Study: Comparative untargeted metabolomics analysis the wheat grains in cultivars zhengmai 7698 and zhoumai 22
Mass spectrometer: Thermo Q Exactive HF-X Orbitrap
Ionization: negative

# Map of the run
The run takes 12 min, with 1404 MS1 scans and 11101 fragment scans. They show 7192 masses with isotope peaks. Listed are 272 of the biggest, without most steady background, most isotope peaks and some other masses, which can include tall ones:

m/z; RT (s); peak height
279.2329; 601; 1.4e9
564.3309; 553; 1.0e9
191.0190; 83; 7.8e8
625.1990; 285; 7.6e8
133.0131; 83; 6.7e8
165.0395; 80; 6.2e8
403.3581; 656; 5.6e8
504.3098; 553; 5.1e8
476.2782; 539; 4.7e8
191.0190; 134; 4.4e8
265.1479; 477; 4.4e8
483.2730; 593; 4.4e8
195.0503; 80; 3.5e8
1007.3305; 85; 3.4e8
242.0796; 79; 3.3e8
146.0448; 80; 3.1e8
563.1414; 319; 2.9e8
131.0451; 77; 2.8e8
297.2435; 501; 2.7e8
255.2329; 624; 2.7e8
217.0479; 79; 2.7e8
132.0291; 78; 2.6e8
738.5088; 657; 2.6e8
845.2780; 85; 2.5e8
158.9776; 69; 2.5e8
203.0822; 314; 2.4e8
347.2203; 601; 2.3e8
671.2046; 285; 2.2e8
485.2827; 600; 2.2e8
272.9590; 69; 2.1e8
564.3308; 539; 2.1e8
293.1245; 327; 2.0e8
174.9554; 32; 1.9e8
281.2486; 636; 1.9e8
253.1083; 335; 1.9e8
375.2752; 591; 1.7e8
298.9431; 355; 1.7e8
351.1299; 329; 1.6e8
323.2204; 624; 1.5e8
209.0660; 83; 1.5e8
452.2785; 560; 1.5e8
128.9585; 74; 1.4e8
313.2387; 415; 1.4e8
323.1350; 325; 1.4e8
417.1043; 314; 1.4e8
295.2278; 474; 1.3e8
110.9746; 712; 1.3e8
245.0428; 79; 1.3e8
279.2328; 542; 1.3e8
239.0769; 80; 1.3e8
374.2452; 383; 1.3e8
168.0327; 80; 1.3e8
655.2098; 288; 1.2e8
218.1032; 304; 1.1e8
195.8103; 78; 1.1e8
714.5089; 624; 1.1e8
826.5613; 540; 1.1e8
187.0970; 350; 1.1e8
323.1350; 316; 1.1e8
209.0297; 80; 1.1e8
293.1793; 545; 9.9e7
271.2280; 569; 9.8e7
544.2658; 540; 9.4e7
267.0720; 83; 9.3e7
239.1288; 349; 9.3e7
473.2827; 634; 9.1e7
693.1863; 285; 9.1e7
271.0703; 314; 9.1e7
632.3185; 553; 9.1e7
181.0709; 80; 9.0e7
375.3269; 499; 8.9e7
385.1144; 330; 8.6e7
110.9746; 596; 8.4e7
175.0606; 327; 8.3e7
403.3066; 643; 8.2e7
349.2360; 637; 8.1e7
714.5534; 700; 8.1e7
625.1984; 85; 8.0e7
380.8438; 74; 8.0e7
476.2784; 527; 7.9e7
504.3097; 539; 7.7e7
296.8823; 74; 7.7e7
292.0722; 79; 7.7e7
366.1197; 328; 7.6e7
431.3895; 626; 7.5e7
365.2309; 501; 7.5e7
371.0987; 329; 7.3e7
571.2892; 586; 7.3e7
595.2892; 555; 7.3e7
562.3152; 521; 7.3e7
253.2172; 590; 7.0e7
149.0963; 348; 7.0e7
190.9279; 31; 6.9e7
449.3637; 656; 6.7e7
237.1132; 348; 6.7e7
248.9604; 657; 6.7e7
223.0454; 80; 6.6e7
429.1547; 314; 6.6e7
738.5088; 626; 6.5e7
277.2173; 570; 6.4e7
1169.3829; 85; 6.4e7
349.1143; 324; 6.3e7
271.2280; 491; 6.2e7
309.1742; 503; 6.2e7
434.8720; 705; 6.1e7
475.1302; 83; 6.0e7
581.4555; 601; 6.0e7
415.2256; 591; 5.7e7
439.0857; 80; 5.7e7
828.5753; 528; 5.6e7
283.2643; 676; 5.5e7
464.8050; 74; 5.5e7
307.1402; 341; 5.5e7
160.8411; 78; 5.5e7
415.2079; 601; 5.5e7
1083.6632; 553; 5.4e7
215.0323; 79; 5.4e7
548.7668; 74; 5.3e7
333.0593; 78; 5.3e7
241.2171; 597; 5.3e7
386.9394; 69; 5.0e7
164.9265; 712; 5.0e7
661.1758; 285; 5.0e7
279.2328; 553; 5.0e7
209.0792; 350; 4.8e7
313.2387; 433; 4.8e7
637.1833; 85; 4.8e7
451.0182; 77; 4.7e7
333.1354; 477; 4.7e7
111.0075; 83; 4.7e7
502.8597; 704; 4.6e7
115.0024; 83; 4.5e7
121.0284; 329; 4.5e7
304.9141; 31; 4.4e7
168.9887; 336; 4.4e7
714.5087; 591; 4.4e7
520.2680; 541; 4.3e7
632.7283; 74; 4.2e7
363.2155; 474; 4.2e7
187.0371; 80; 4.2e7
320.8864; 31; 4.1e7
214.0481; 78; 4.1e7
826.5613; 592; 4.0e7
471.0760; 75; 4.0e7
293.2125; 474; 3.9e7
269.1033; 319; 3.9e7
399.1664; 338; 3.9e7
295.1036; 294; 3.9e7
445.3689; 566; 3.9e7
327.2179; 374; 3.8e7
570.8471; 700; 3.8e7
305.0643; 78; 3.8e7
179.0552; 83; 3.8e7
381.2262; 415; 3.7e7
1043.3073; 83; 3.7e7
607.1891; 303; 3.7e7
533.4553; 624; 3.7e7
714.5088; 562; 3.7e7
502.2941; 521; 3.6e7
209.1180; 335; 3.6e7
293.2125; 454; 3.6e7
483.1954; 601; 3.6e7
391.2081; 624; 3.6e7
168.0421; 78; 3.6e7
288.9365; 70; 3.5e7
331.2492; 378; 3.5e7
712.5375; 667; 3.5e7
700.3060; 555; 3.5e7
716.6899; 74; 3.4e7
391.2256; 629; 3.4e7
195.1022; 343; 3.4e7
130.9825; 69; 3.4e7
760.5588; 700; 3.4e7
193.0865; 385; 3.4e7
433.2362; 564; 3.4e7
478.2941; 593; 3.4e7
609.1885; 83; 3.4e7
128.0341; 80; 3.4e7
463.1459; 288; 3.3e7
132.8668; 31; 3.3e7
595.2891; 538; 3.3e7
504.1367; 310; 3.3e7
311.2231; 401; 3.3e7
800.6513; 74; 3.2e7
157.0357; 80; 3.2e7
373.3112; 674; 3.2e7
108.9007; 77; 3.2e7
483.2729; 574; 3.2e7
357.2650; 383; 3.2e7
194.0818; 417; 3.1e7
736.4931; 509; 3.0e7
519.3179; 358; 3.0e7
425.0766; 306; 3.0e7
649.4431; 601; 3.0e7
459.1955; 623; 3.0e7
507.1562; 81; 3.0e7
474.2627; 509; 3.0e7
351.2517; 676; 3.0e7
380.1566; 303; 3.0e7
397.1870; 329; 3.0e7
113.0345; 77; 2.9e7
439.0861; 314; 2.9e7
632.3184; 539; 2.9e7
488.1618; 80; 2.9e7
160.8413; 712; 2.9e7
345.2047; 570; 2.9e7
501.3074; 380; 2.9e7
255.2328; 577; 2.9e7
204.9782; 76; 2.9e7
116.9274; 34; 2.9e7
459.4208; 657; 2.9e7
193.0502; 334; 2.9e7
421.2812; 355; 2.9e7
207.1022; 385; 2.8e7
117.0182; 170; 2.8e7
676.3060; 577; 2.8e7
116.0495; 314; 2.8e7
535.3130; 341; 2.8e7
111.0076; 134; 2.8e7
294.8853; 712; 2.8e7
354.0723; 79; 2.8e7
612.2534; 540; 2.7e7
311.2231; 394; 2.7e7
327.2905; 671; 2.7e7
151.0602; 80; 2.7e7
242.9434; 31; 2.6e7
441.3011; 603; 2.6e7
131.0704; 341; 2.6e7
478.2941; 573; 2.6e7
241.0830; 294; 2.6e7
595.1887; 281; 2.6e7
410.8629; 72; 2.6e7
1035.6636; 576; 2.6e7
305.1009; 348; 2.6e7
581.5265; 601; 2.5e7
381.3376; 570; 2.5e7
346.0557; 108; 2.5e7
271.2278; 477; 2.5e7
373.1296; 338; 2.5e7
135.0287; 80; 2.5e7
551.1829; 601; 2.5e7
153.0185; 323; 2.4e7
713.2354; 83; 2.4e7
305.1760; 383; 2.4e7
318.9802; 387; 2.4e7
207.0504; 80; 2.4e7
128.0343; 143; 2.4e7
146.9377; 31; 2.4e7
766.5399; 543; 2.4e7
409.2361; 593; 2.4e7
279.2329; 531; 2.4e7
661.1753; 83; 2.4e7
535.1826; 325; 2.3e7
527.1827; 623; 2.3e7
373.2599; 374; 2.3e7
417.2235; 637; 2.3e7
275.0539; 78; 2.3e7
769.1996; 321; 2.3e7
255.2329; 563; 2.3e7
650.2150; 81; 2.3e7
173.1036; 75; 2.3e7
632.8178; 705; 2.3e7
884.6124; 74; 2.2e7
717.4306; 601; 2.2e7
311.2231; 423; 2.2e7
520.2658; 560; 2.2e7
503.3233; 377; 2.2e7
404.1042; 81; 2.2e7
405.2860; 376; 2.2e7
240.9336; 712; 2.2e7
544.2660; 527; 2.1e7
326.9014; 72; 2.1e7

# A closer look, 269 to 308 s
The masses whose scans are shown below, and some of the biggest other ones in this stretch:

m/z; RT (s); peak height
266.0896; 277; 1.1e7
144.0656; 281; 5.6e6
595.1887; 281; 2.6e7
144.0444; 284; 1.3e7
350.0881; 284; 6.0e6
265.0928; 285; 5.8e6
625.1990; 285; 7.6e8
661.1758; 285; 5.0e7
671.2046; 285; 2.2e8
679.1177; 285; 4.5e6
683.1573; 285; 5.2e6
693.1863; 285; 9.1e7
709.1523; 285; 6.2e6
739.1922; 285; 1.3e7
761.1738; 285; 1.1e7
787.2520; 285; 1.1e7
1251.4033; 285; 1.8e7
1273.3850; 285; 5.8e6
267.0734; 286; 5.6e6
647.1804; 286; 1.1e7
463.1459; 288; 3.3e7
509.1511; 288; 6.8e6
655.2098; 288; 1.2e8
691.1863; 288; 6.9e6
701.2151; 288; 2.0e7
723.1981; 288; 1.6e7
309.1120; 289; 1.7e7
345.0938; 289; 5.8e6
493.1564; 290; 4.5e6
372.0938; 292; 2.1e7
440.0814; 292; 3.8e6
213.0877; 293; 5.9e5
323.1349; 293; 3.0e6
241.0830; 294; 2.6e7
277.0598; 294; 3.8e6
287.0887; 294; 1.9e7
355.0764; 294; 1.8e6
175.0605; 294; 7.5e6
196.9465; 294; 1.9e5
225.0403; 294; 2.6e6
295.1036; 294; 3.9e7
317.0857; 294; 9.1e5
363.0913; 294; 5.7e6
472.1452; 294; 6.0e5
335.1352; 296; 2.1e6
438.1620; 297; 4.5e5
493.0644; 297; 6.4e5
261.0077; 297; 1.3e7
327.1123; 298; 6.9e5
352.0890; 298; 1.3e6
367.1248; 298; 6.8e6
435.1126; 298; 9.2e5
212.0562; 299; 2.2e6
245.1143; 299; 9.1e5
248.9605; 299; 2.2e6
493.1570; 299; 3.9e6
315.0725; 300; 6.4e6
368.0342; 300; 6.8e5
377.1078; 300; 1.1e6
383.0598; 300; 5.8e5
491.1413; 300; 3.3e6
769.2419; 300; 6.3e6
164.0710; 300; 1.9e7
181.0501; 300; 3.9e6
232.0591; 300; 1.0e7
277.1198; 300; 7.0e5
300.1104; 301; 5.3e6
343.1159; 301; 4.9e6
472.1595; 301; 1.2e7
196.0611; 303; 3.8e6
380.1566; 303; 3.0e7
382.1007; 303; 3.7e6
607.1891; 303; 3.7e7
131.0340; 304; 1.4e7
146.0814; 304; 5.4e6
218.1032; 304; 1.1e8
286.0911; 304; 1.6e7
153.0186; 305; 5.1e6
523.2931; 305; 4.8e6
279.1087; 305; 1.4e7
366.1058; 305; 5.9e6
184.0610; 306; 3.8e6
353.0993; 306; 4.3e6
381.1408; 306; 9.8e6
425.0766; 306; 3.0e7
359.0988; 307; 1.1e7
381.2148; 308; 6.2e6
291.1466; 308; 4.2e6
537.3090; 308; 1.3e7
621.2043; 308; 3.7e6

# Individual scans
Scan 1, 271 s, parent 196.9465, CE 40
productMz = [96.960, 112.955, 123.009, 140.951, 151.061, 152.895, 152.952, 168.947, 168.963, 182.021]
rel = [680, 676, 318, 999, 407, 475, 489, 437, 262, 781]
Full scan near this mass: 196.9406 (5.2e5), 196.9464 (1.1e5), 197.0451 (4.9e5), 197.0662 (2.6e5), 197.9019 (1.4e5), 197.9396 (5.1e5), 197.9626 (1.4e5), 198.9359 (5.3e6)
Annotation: No confident match or formula. The spectrum may be mixed.

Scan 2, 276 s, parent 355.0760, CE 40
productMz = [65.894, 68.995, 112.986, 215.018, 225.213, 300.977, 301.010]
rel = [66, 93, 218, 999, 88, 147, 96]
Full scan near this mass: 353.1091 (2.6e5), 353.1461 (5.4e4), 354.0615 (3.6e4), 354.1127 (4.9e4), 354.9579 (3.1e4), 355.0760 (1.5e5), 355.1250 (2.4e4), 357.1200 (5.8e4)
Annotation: Ion formula probably C12H16N2NaO9-. This ion alone may not settle the call. Confidence 0.62.
Annotated peaks:
  215.018 = C8H7O7-
  112.986 = C2H2NaO4-
  68.995 = CH2NaO2-

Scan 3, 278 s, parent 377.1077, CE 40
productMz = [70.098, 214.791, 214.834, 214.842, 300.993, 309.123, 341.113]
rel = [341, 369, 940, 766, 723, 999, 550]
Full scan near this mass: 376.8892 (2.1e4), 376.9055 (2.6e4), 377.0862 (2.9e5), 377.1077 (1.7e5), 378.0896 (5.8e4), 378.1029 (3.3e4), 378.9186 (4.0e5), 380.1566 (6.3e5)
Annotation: Ion formula probably C15H21O11-. This scan alone may not settle the call. Some main peaks are unassigned, so the spectrum may be mixed. The spectrum may be mixed.

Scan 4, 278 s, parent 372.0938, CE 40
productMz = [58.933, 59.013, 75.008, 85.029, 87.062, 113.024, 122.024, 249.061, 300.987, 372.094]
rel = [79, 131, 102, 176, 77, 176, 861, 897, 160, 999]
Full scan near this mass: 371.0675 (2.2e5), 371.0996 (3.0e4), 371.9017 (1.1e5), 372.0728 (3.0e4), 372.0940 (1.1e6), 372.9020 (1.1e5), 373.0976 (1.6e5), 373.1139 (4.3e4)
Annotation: No confident match or formula.

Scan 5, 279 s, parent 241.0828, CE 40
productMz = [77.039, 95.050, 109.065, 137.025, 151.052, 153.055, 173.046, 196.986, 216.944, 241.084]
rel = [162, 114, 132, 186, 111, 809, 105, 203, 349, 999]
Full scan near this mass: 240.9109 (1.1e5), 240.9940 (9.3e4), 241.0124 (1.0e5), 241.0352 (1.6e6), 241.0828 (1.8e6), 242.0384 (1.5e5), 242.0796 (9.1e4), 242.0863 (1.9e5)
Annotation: No annotation. The spectrum may be mixed.

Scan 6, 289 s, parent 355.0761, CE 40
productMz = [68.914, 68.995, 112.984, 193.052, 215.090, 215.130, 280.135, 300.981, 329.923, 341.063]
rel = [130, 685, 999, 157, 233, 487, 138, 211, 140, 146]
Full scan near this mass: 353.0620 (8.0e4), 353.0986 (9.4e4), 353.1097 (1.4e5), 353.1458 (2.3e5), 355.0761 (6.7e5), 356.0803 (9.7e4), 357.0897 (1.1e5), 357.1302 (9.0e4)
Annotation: Likely formula C10H14N2O5 ([M+CF3COO]-, ion C12H14F3N2O7-). This ion alone may not settle the call. Confidence 0.91.
Annotated peaks:
  112.984 = C2F3O2-
  68.995 = CF3-

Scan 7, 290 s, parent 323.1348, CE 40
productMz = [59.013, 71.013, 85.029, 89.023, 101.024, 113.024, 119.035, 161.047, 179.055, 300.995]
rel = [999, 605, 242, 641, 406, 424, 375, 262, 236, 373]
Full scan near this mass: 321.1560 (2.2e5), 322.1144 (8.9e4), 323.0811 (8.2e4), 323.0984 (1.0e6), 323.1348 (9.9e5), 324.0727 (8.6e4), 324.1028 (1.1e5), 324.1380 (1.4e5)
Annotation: Ion formula C13H23O9-; adduct and structure open. Confidence 1.00.
Annotated peaks:
  179.055 = C6H11O6-
  113.024 = C5H5O3-
  101.024 = C4H5O3-
  89.023 = C3H5O3-
  85.029 = C4H5O2-
  71.013 = C3H3O2-
  59.013 = C2H3O2-

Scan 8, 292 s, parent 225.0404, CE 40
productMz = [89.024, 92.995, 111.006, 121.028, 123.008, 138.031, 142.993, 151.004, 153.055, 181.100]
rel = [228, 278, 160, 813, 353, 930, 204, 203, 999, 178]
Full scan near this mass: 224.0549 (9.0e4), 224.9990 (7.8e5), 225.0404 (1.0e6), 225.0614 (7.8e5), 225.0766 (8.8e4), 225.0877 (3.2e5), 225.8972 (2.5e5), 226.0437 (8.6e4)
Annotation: Ion formula C10H9O6-; adduct and structure open. Confidence 0.99.
Annotated peaks:
  153.055 = C8H9O3- (C2O3 lost)
  138.031 = C7H6O3-•
  121.028 = C7H5O2-
  89.024 = C3H5O3-

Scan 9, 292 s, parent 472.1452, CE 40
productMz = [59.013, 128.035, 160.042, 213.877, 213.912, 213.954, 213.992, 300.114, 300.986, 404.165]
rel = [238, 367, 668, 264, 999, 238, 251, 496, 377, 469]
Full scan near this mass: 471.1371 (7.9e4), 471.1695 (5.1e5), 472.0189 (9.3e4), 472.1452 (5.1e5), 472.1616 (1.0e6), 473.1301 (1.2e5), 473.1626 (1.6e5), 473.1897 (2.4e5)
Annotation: Ion formula C20H26NO12-; adduct and structure open. This scan alone may not settle the call. The spectrum may be mixed.

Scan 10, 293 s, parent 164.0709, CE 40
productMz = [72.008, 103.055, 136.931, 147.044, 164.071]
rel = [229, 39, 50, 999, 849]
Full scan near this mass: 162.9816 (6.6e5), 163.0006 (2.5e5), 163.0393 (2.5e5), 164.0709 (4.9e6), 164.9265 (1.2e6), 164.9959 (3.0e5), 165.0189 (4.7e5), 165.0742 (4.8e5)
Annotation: Phenylalanine, NC(Cc1ccccc1)C(=O)O; C9H11NO2, [M-H]-. No standard was run. Confidence 0.97. Likely class: Carboxylic acids and derivatives.
Annotated peaks:
  164.071 = precursor
  147.044 = C9H7O2- (NH3 lost)
  72.008 = C2H2NO2- (C7H8 lost)
Structure candidates for C9H11NO2 [M-H]-, most likely first:
  Phenylalanine, NC(Cc1ccccc1)C(=O)O (97%)
  other (3%)

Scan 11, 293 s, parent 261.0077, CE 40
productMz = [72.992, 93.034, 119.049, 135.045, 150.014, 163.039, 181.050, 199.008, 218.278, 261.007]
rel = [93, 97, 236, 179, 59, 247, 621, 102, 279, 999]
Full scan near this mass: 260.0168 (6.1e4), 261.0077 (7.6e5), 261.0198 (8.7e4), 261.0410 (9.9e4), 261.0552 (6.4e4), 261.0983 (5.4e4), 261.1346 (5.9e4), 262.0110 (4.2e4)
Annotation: Precursor loses SO3 to 181.050.

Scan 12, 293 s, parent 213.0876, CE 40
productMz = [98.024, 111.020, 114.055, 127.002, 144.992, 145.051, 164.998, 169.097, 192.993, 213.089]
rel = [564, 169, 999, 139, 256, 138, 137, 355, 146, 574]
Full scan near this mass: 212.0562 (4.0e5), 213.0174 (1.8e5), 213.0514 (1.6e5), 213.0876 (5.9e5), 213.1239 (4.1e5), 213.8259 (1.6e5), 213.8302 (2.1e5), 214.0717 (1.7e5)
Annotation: Precursor loses CO2 to 169.097. Formula candidates: C9H13N2O4-, score 0.41. The spectrum may be mixed.

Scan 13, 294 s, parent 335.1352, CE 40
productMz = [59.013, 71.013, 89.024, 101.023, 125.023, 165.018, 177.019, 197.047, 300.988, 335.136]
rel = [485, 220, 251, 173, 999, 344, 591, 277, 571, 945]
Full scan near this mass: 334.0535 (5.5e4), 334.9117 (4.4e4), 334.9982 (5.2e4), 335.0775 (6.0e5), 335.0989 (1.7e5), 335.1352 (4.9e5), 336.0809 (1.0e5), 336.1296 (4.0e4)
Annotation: Unassigned. The spectrum may be mixed.

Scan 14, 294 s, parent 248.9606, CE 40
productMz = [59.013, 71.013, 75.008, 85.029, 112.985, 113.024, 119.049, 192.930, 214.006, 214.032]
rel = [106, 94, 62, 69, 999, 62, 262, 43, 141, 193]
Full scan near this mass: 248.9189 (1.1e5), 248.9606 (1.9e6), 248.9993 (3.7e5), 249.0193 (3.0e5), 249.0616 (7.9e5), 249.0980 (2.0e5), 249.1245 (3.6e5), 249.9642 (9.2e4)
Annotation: Likely salt cluster ion: C4H4O8Na3-. This scan alone may not settle the call. Confidence 0.94. The spectrum may be mixed.

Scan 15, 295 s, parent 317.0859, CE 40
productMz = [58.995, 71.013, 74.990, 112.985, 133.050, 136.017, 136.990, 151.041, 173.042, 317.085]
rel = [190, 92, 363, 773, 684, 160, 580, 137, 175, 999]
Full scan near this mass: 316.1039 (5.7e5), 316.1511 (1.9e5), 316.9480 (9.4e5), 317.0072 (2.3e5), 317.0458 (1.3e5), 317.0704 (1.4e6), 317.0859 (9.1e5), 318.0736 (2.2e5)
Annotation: Ion formula C11H18NaO9-; adduct and structure open. This ion alone may not settle the call. Confidence 0.98.
Annotated peaks:
  317.085 = precursor
  173.042 = C5H10NaO5-
  133.050 = C5H9O4-
  112.985 = C2H2NaO4-
  71.013 = C3H3O2-

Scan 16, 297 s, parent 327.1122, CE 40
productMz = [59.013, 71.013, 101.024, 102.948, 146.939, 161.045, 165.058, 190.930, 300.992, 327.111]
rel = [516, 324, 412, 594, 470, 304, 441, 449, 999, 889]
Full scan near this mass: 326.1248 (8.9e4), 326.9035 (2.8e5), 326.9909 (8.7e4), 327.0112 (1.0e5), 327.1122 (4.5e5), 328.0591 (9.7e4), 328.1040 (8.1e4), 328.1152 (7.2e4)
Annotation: Ion formula probably C12H23O8S-. This scan alone may not settle the call. The spectrum may be mixed.

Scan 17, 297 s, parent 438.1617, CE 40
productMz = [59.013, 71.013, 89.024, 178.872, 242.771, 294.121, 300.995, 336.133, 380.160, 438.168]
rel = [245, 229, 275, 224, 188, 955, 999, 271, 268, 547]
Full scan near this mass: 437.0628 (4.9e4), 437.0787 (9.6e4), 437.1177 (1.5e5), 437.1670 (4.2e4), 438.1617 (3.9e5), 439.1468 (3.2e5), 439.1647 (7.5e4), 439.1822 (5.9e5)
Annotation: Unknown.

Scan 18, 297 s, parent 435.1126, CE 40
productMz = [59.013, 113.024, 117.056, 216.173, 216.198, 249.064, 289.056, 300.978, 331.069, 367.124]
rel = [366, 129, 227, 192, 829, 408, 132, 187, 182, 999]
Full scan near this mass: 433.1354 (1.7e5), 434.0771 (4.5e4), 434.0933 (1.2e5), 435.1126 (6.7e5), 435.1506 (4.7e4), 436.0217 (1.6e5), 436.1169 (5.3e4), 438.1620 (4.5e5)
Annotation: No confident match or formula.

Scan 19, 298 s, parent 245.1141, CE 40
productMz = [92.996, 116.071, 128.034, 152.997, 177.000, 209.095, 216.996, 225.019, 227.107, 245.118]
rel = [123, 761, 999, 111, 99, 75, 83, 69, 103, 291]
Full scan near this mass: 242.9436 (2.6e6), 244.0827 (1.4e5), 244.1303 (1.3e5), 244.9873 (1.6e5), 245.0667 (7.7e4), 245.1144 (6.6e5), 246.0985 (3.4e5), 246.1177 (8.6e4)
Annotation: Ion formula C10H17N2O5-; adduct and structure open. Confidence 1.00. Likely class: Carboxylic acids and derivatives.
Annotated peaks:
  128.034 = C5H6NO3-
  116.071 = C5H10NO2-

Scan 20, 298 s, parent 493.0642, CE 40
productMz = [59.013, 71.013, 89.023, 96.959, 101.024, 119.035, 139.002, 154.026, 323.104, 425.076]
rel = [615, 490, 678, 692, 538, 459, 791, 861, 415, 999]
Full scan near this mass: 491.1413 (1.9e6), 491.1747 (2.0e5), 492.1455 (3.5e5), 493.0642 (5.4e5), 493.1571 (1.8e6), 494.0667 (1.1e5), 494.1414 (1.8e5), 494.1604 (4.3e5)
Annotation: Ion formula probably C16H22NaO14S-. This ion alone may not settle the call. Confidence 0.54. The spectrum may be mixed.
Annotated peaks:
  154.026 = C7H6O4-•
  101.024 = C4H5O3-
  96.959 = HO4S-
  89.023 = C3H5O3-
  71.013 = C3H3O2-
  59.013 = C2H3O2-

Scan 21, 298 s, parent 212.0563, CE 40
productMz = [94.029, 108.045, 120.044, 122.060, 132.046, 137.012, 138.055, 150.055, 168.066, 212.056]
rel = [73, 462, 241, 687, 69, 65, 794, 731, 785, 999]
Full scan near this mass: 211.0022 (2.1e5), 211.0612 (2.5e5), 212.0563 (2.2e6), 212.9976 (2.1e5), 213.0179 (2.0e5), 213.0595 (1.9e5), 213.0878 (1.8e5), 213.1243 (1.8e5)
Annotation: Ion formula C9H10NO5-; adduct and structure open. Confidence 1.00.
Annotated peaks:
  212.056 = precursor
  168.066 = C8H10NO3- (CO2 lost)
  150.055 = C8H8NO2- (CH2O3 lost)
  138.055 = C7H8NO2- (C2H2O3 lost)
  122.060 = C7H8NO- (C2H2O4 lost)
  120.044 = C7H6NO- (C2H4O4 lost)
  108.045 = C6H6NO-
  94.029 = C5H4NO-

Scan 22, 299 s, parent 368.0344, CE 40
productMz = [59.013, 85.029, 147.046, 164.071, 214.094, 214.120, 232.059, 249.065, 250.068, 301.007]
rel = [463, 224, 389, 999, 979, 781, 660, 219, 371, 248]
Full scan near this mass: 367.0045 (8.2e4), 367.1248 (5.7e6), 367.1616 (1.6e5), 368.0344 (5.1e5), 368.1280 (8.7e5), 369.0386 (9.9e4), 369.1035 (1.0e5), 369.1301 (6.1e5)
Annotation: No annotation. The spectrum may be mixed.

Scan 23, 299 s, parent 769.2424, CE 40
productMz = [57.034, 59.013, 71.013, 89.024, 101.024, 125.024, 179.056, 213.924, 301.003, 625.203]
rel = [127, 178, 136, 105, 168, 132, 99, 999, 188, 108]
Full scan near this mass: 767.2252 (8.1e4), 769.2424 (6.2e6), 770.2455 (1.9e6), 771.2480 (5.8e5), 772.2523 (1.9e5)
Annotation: Not annotated.

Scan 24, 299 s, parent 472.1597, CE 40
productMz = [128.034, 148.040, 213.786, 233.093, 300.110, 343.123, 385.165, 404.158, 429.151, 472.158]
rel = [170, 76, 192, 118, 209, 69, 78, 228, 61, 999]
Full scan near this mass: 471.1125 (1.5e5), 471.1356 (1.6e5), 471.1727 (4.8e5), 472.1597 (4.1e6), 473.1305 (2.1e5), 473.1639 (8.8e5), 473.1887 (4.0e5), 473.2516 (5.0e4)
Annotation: Precursor loses HNCO to 429.151.

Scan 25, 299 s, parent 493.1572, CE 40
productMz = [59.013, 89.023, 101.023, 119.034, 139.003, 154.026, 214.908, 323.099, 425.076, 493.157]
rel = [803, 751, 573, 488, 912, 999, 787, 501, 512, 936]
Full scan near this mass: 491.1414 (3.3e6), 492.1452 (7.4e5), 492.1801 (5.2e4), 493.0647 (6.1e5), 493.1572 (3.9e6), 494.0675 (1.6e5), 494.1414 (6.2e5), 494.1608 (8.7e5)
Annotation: No confident match or formula.

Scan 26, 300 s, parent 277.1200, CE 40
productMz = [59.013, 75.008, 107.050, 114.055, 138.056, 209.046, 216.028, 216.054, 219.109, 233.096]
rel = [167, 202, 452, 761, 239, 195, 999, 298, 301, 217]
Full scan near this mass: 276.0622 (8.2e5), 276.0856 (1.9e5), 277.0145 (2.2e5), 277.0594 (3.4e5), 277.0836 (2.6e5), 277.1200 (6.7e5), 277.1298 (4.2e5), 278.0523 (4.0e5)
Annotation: Not annotated. The spectrum may be mixed.

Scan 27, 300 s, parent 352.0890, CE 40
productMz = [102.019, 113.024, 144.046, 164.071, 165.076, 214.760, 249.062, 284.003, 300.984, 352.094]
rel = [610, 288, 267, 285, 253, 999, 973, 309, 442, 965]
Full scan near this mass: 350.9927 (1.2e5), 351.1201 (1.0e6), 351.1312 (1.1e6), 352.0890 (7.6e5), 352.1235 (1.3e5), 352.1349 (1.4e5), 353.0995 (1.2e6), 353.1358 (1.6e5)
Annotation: Unknown.

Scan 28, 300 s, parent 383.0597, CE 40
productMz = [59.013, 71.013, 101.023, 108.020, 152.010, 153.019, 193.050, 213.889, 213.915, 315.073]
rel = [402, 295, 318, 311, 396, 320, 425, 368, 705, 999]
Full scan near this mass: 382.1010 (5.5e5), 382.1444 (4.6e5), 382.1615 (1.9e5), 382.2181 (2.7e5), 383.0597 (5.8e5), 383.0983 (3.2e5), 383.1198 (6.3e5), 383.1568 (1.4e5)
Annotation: Ion formula C14H16NaO11-; adduct and structure open. This ion alone may not settle the call. The spectrum may be mixed.

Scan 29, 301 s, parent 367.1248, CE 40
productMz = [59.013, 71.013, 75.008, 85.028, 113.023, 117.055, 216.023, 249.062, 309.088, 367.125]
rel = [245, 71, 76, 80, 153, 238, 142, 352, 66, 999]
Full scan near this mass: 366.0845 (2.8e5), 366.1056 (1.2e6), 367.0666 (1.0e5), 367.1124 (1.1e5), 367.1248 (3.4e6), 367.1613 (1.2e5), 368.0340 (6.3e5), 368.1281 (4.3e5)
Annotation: Unassigned.

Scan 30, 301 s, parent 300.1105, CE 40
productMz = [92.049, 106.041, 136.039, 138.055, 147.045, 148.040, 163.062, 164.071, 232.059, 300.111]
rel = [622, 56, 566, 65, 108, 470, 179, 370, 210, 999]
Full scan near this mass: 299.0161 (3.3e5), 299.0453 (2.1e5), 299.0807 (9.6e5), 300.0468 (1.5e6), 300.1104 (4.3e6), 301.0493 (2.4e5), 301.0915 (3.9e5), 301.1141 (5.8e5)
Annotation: No confident match or formula.

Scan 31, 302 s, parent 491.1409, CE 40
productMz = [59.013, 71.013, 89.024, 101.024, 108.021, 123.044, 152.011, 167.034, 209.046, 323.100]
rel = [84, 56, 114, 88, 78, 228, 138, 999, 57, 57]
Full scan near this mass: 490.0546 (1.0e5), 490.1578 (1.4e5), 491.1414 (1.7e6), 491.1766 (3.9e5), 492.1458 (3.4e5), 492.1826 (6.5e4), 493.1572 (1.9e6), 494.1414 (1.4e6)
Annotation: Ion formula C20H27O14-; adduct and structure open. Confidence 1.00. Likely class: Tannins.
Annotated peaks:
  167.034 = C8H7O4-
  152.011 = C7H4O4-•
  123.044 = C7H7O2-
  101.024 = C4H5O3-
  89.024 = C3H5O3-
  71.013 = C3H3O2-
  59.013 = C2H3O2-

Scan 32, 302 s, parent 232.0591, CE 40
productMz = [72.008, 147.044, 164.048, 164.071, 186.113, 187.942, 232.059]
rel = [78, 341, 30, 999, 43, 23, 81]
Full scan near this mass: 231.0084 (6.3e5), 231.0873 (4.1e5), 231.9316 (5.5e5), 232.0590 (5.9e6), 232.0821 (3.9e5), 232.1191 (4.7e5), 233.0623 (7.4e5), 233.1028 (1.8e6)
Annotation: Appears at about the same time as scan 10, and together they fit one molecule, C9H11NO2, as [M-H]- there and [M-H+HCOONa]- here. Phenylalanine, NC(Cc1ccccc1)C(=O)O; C9H11NO2, [M-H+HCOONa]-. No standard was run. Confidence 0.90. Likely class: Carboxylic acids and derivatives. This ion alone may not settle the call.
Annotated peaks:
  232.059 = precursor
  164.071 = C9H10NO2- (CHNaO2 lost)
  147.044 = C9H7O2- from *C(Cc1ccccc1)C(=O)O
  72.008 = C2H2NO2-

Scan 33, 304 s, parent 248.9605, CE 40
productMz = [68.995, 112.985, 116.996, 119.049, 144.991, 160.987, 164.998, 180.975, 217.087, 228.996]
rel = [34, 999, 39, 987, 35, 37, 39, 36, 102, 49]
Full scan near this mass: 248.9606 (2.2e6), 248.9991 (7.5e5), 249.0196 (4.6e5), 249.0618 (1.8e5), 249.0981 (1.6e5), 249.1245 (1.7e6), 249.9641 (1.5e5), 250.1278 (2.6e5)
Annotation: Likely salt cluster ion: C4H4O8Na3-. Confidence 0.96. The spectrum may be mixed.

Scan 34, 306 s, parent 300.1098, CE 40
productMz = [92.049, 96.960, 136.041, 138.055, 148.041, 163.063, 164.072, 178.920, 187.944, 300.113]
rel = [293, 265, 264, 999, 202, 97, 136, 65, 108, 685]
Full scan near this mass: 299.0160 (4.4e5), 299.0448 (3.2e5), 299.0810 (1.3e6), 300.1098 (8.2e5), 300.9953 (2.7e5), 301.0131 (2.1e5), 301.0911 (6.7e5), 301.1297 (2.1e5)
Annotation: Precursor loses C6H10O5 to 138.055.

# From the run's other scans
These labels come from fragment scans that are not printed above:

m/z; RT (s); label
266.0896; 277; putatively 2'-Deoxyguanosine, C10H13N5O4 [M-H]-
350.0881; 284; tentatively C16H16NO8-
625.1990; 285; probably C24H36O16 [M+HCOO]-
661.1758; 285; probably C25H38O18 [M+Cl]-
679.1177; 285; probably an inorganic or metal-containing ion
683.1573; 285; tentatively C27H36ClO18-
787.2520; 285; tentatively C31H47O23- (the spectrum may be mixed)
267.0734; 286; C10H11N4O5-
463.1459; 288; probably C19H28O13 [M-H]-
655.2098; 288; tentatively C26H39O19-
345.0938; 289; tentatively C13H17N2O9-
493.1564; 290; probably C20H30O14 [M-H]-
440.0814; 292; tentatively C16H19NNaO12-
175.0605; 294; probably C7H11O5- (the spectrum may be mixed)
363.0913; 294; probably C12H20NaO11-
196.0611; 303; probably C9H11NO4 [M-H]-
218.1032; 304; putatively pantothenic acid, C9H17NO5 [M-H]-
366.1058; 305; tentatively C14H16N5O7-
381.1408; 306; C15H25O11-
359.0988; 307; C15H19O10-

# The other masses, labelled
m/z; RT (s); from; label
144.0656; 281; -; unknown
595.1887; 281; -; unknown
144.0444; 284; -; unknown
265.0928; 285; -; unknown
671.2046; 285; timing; probably [M+HCOO]- of the molecule that gives 661.1758 (C25H38O18)
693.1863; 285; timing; probably [M+HCOO+HCOONa]- of the molecule that gives 625.1990 (C24H36O16)
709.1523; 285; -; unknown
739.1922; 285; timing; probably [M+CF3COO]- of the molecule that gives 661.1758 (C25H38O18)
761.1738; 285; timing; probably [M+CF3COO]- of the molecule that gives 683.1573 (tentatively C27H36O18)
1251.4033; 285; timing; probably [2M-H]- of the molecule that gives 661.1758 (C25H38O18)
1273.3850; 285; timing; probably [2M+Na-2H]- of the molecule that gives 661.1758 (C25H38O18)
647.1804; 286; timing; probably [M-H+HCOONa]- of the molecule that gives 625.1990 (C24H36O16)
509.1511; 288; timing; probably [M+HCOO]- of the molecule that gives 463.1459 (C19H28O13)
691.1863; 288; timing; probably [M+Cl]- of the molecule that gives 655.2098 (tentatively C26H40O19)
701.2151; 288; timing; probably [M+HCOO]- of the molecule that gives 655.2098 (tentatively C26H40O19)
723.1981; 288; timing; probably [M-H+HCOONa]- of the molecule that gives 655.2098 (tentatively C26H40O19)
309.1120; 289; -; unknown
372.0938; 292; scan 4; unknown
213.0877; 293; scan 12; unknown
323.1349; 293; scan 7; C13H23O9-
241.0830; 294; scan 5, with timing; probably [M-H]- of the molecule that gives 355.0764 (C10H14N2O5)
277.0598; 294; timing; probably [M+Cl]- of the molecule that gives 355.0764 (C10H14N2O5)
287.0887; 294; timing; probably [M+HCOO]- of the molecule that gives 355.0764 (C10H14N2O5)
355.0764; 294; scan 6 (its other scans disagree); probably C10H14N2O5 [M+CF3COO]-
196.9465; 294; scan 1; unknown
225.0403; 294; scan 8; C10H9O6-
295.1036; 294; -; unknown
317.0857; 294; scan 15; probably C11H18NaO9-
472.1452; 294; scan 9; probably C20H26NO12- (the spectrum may be mixed)
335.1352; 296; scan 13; unknown
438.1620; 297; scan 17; unknown
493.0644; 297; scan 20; tentatively C16H22NaO14S- (the spectrum may be mixed)
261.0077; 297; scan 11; unknown
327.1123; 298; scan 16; tentatively C12H23O8S- (the spectrum may be mixed)
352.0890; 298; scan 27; unknown
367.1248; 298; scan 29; unknown
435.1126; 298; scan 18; unknown
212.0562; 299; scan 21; C9H10NO5-
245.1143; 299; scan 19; C10H17N2O5-
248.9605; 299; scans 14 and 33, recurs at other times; probably a salt cluster ion (perhaps background, or a peak's tail)
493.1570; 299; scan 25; unknown
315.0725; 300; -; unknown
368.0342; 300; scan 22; unknown
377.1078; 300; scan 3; tentatively C15H21O11- (the spectrum may be mixed)
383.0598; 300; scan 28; probably C14H16NaO11- (the spectrum may be mixed)
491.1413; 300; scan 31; C20H27O14-
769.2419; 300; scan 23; unknown
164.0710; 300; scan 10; Phenylalanine, C9H11NO2 [M-H]-
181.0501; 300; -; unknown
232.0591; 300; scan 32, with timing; probably [M-H+HCOONa]- of the molecule that gives 164.0710 (Phenylalanine)
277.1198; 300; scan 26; unknown
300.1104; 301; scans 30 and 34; unknown
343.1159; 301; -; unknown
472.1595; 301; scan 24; unknown
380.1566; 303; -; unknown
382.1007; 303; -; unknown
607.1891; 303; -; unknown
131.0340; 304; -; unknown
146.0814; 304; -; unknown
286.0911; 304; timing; probably [M-H+HCOONa]- of the molecule that gives 218.1032 (putatively pantothenic acid)
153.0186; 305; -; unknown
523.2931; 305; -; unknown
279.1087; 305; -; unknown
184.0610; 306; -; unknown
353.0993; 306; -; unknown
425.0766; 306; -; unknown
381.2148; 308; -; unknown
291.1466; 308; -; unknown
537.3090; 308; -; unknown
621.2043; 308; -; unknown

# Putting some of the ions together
- At 285 s, 3 masses probably come from one molecule, C24H36O16: 625.1990 [M+HCOO]-, 647.1804 [M-H+HCOONa]- and 693.1863 [M+HCOO+HCOONa]-.
- At 285 s, 5 masses probably come from one molecule, C25H38O18: 661.1758 [M+Cl]-, 671.2046 [M+HCOO]-, 739.1922 [M+CF3COO]-, 1251.4033 [2M-H]- and 1273.3850 [2M+Na-2H]-.
- At 285 s, 2 masses probably come from one molecule, C27H36O18: 683.1573 [M+Cl]- and 761.1738 [M+CF3COO]-.
- At 288 s, 2 masses probably come from one molecule, C19H28O13: 463.1459 [M-H]- and 509.1511 [M+HCOO]-.
- At 288 s, 4 masses probably come from one molecule, C26H40O19: 655.2098 [M-H]-, 701.2151 [M+HCOO]-, 691.1863 [M+Cl]- and 723.1981 [M-H+HCOONa]-.
- At 294 s, 4 masses probably come from one molecule, C10H14N2O5: 355.0764 [M+CF3COO]-, 241.0830 [M-H]-, 287.0887 [M+HCOO]- and 277.0598 [M+Cl]-.
- At 300 s, 2 masses probably come from one molecule, Phenylalanine (C9H11NO2): 164.0710 [M-H]- and 232.0591 [M-H+HCOONa]-.
- At 304 s, 2 masses probably come from one molecule, putatively pantothenic acid (C9H17NO5): 218.1032 [M-H]- and 286.0911 [M-H+HCOONa]-.